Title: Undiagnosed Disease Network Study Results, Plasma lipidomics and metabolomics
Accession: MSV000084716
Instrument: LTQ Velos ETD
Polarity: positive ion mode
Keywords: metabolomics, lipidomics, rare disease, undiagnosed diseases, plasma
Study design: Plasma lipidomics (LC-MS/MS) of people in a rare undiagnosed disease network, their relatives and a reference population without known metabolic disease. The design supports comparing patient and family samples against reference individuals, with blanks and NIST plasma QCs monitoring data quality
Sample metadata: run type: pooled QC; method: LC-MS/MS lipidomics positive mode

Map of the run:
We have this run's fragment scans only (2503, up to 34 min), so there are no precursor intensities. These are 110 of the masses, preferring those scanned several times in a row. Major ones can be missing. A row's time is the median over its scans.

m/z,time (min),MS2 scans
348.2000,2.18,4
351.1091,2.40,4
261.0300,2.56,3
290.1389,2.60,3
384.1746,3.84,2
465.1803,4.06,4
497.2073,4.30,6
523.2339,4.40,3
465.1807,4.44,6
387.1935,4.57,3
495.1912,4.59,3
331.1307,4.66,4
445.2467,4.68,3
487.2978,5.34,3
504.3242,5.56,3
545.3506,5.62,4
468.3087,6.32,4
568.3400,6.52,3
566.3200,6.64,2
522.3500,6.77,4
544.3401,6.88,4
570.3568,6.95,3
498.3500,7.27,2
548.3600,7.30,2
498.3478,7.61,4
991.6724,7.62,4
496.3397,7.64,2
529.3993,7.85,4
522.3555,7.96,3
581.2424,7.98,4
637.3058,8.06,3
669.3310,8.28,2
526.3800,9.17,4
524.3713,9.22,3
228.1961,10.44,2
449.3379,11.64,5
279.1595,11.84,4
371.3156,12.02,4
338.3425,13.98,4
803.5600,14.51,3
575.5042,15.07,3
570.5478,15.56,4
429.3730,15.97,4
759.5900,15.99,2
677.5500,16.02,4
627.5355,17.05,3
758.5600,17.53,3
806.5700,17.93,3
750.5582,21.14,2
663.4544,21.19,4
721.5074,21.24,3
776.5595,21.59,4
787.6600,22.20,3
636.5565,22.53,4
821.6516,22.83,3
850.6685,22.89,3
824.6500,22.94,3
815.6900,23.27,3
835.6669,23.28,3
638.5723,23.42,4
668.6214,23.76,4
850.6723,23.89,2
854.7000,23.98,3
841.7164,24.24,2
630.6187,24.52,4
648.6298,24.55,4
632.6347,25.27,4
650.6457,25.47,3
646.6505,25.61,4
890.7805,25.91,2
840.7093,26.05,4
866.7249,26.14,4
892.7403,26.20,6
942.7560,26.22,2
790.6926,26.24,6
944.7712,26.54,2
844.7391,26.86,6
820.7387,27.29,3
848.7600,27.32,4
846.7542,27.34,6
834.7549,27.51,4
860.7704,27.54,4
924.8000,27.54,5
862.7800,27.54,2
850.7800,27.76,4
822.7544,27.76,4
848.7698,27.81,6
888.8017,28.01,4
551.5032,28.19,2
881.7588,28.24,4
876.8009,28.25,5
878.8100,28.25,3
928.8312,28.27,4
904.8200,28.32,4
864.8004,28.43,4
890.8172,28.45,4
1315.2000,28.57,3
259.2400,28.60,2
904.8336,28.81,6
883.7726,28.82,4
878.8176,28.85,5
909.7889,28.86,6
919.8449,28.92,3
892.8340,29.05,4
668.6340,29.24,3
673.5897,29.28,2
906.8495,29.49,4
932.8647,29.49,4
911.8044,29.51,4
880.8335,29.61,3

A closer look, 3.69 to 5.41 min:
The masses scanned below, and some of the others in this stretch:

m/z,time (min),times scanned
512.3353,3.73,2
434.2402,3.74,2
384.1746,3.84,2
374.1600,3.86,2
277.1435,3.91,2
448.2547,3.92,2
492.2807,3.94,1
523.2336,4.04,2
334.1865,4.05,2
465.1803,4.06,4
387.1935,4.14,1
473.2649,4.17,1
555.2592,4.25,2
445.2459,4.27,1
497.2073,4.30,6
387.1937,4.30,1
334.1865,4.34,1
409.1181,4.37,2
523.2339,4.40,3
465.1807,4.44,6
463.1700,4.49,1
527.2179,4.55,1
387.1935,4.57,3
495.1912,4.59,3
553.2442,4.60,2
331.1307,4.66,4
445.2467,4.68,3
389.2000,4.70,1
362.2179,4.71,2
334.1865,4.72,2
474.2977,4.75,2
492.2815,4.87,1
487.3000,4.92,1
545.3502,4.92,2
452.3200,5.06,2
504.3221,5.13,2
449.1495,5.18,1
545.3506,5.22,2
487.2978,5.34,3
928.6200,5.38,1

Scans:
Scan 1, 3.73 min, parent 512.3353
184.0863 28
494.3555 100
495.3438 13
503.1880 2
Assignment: Ion formula probably C24H51NO8P+. A better scan would help confirm this. Much of the strong signal is not assigned to this ion.

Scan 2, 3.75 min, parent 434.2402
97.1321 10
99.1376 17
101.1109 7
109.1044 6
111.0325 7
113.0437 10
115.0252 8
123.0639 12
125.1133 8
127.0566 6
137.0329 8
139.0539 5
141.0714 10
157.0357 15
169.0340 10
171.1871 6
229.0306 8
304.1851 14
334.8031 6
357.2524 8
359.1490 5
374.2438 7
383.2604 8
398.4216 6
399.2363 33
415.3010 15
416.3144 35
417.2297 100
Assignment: Ion formula probably C20H36NO9+. A better scan would help confirm this. Much of the strong signal is not assigned to this ion.

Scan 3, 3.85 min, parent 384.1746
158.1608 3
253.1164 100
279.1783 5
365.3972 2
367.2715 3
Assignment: Composition C21H26N3O2S+; not identified further. A better scan would help confirm this.

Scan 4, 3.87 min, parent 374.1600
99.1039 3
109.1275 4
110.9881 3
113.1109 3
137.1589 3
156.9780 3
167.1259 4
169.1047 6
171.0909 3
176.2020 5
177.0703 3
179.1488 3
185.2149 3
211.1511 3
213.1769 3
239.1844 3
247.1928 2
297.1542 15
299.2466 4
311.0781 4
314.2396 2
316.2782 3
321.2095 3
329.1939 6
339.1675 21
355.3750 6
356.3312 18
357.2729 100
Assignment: Ion formula probably C20H24NO6+. A better scan would help confirm this.

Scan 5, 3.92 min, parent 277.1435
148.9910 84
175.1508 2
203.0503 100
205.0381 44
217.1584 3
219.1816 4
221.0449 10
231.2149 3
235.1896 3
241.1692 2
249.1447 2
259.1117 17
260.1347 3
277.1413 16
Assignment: Composition C16H21O4+; not identified further. A better scan would help confirm this. Much of the strong signal is not assigned to this ion.

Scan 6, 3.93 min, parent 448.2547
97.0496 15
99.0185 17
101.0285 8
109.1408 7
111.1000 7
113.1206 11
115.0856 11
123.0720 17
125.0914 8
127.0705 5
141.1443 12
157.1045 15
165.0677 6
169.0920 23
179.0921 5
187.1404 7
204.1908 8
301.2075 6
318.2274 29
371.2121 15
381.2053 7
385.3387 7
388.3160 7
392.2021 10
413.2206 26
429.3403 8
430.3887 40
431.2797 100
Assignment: Fragments with one fitting formula: 99.0185 C3H3N2O2+.

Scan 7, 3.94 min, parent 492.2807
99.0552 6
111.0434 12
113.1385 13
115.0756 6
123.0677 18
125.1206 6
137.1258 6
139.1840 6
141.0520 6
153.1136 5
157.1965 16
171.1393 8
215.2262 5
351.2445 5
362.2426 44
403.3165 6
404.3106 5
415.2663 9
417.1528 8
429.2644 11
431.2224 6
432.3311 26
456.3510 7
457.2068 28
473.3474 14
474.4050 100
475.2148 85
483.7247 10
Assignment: Ion formula probably C23H42NO10+. A better scan would help confirm this.

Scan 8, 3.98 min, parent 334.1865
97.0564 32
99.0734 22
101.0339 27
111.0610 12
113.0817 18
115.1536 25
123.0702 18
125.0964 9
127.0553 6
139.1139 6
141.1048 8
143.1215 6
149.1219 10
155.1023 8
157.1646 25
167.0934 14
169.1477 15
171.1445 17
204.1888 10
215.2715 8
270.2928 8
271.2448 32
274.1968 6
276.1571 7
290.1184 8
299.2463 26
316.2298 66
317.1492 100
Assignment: Ion formula probably C15H28NO7+. A better scan would help confirm this.

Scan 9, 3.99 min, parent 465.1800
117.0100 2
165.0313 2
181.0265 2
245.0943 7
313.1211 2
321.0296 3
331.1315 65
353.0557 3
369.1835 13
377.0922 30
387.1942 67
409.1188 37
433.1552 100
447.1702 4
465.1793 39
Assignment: Candidate ion formulas, none certain: C20H35O8P2+ 0.59. The first would be C20H34O8P2 as [M+H]+. Under C20H35O8P2+: assigned ions: 447.1702 C20H33O7P2+, 433.1552 C19H31O7P2+, 409.1188 C16H27O8P2+, 377.0922 C15H23O7P2+, 369.1835 C19H30O5P+, 245.0943 C11H18O4P+. Neutral losses: CH4O to 433.1552, C4H8 to 409.1188.

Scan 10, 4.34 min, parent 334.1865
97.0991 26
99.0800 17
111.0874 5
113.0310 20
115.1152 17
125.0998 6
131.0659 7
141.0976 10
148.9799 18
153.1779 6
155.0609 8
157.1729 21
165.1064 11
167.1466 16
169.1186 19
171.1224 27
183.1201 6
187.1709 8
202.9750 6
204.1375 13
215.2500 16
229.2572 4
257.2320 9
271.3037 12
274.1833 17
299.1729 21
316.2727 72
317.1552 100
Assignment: Ion formula probably C15H28NO7+. A better scan would help confirm this.

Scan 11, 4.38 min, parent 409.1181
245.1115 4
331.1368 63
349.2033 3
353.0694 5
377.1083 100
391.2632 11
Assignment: Reads as metal adduct ion. A better scan would help confirm this.

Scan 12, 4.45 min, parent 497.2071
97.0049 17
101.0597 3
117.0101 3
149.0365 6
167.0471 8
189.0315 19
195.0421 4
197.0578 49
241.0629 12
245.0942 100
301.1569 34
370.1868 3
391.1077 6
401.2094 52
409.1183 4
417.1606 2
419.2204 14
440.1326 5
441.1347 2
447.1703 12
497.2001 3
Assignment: Ion formula probably C21H39O9P2+.
Annotated peaks:
97.0049 = CH6O3P+
149.0365 = C5H10O3P+
167.0471 = C5H12O4P+
189.0315 = C7H10O4P+
197.0578 = C6H14O5P+
241.0629 = C11H14O4P+
245.0942 = C11H18O4P+
301.1569 = C15H26O4P+
401.2094 = C20H34O6P+
447.1703 = C20H33O7P2+

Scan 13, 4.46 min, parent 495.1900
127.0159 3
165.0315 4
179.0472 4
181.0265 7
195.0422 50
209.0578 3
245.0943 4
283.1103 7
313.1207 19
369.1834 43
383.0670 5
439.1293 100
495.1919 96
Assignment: Candidate ion formulas, none certain: C21H37O9P2+ 0.71. The first would be C21H36O9P2 as [M+H]+. Under C21H37O9P2+: fragment formulas: 439.1293 C17H29O9P2+, 383.0670 C13H21O9P2+, 369.1834 C19H30O5P+, 313.1207 C15H22O5P+, 283.1103 C14H20O4P+, 245.0943 C11H18O4P+, 195.0422 C6H12O5P+, 181.0265 C5H10O5P+, 165.0315 C5H10O4P+. Neutral losses: C4H8 to 439.1293.

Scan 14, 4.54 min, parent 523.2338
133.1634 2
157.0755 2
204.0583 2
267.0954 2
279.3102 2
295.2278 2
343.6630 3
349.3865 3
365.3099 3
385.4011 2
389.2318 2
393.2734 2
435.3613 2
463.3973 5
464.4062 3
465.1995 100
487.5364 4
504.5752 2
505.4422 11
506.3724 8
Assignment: No annotation.

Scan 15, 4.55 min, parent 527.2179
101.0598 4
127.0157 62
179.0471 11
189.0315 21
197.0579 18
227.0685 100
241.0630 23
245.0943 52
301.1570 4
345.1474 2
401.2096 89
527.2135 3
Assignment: Ion C22H41O10P2+, likely [M+H]+ of C22H40O10P2; structure open.
Annotated peaks:
127.0157 = C2H8O4P+
179.0471 = C6H12O4P+
189.0315 = C7H10O4P+
197.0579 = C6H14O5P+
227.0685 = C7H16O6P+
241.0630 = C11H14O4P+
245.0943 = C11H18O4P+
401.2096 = C20H34O6P+
527.2135 = C22H41O10P2+ precursor
Chance of each structure for C22H40O10P2 [M+H]+:
COP(=O)(OC)OCC(CO)(CO)COP(=O)(OC)Oc1ccc(C(C)(C)C)cc1C(C)(C)C (in silico): 0.14
other: 0.86

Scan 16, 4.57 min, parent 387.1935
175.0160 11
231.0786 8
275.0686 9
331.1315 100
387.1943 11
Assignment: Ion formula probably C22H23N6O+. Possibly formed in the source.
Annotated peaks:
331.1315 = C18H15N6O+
387.1943 = C22H23N6O+ precursor

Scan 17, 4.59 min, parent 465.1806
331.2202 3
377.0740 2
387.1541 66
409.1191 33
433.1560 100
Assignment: Candidate ion formulas, none certain: C21H29N4O6S+ 0.15. Neutral losses: CH4O to 433.1560, C4H8 to 409.1191.

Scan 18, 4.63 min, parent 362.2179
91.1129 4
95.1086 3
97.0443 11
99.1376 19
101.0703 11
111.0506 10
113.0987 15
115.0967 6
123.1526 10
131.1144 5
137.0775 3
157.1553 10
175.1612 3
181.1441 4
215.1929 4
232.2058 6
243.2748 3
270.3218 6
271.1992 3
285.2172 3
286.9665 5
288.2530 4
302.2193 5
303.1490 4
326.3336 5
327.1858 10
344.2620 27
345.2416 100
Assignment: Ion formula probably C17H32NO7+. A better scan would help confirm this. Much of the strong signal is not assigned to this ion.

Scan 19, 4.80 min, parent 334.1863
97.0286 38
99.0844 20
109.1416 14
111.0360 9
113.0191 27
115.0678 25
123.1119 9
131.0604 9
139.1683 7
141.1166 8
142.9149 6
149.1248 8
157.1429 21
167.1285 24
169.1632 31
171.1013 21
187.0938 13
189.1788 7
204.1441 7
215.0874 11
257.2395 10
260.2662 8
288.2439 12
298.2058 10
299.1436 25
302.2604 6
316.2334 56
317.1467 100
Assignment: Composition C15H28NO7+; not identified further. A better scan would help confirm this.

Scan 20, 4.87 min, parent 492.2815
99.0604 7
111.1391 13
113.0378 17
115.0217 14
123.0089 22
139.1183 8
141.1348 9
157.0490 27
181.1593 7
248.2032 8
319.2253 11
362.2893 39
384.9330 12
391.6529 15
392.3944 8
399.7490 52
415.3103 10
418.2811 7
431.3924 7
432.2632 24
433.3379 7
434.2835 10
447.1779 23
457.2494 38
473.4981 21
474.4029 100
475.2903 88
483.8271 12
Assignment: Ion formula probably C23H42NO10+. A better scan would help confirm this.

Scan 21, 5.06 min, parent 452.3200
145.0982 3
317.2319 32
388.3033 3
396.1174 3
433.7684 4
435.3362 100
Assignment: Composition C22H46NO8+; not identified further. A better scan would help confirm this. Much of the strong signal is not assigned to this ion.

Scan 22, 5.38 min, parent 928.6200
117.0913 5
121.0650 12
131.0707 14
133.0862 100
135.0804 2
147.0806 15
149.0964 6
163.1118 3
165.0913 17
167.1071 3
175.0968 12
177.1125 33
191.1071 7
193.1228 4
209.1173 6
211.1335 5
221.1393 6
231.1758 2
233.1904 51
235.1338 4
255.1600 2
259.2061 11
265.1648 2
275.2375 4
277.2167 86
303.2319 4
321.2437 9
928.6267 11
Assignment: Ion C46H90NO17+, likely [M+NH4]+ of C46H86O17; structure open.
Annotated peaks:
117.0913 = C6H13O2+
121.0650 = C8H9O+
131.0707 = C6H11O3+
133.0862 = C6H13O3+
147.0806 = C10H11O+
149.0964 = C10H13O+
165.0913 = C10H13O2+
175.0968 = C8H15O4+
177.1125 = C8H17O4+
191.1071 = C12H15O2+
193.1228 = C12H17O2+
209.1173 = C12H17O3+
211.1335 = C12H19O3+
221.1393 = C10H21O5+
233.1904 = C16H25O+
235.1338 = C14H19O3+
259.2061 = C18H27O+
275.2375 = C19H31O+
277.2167 = C18H29O2+
303.2319 = C20H31O2+
321.2437 = C20H33O3+
928.6267 = C46H90NO17+ precursor
Chance of each structure for C46H86O17 [M+NH4]+:
CC(C)(C)CC(C)(C)c1ccc(OCCOCCOCCOCCOCCOCCOCCOCCOCCOCCOCCOCCOCCOCCOCCOCCO)cc1: 0.27
CCCCCCCCc1ccc(OCCOCCOCCOCCOCCOCCOCCOCCOCCOCCOCCOCCOCCOCCOCCOCCO)cc1: 0.13
other: 0.60

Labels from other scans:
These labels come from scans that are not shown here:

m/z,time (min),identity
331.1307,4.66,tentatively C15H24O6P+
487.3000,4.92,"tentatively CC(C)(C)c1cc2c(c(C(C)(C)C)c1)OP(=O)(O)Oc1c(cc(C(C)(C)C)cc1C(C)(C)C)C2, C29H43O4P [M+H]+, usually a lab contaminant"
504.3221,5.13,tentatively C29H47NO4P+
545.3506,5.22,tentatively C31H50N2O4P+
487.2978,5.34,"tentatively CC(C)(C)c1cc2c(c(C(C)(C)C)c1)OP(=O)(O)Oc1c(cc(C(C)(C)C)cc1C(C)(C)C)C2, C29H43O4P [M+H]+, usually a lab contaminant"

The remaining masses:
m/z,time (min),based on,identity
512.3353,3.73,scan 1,tentatively C24H51NO8P+ (the spectrum may be mixed)
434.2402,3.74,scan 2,tentatively C20H36NO9+ (the spectrum may be mixed)
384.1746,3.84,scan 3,probably C21H26N3O2S+
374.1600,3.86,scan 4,tentatively C20H24NO6+
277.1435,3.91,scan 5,probably C16H21O4+ (the spectrum may be mixed)
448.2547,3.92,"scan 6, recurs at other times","unknown (perhaps background, or a peak's tail)"
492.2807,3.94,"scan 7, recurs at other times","tentatively C23H42NO10+ (perhaps background, or a peak's tail)"
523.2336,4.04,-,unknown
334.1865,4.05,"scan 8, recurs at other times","tentatively C15H28NO7+ (perhaps background, or a peak's tail)"
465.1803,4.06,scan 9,unknown
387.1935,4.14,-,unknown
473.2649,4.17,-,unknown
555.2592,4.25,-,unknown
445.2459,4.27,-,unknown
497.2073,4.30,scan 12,tentatively C21H39O9P2+
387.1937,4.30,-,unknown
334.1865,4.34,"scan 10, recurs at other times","tentatively C15H28NO7+ (perhaps background, or a peak's tail)"
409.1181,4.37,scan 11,probably a metal adduct ion
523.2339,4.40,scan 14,unknown
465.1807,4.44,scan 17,unknown
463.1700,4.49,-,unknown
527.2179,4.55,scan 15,probably C22H40O10P2 [M+H]+
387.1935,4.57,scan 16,tentatively C22H23N6O+
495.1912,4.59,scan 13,unknown
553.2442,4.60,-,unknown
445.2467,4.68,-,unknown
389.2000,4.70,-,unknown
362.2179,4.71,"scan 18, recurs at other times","tentatively C17H32NO7+ (the spectrum may be mixed) (perhaps background, or a peak's tail)"
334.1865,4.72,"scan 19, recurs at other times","probably C15H28NO7+ (perhaps background, or a peak's tail)"
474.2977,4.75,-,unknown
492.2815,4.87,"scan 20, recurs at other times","tentatively C23H42NO10+ (perhaps background, or a peak's tail)"
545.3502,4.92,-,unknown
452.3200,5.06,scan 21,probably C22H46NO8+ (the spectrum may be mixed)
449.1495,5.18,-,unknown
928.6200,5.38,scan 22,probably C46H86O17 [M+NH4]+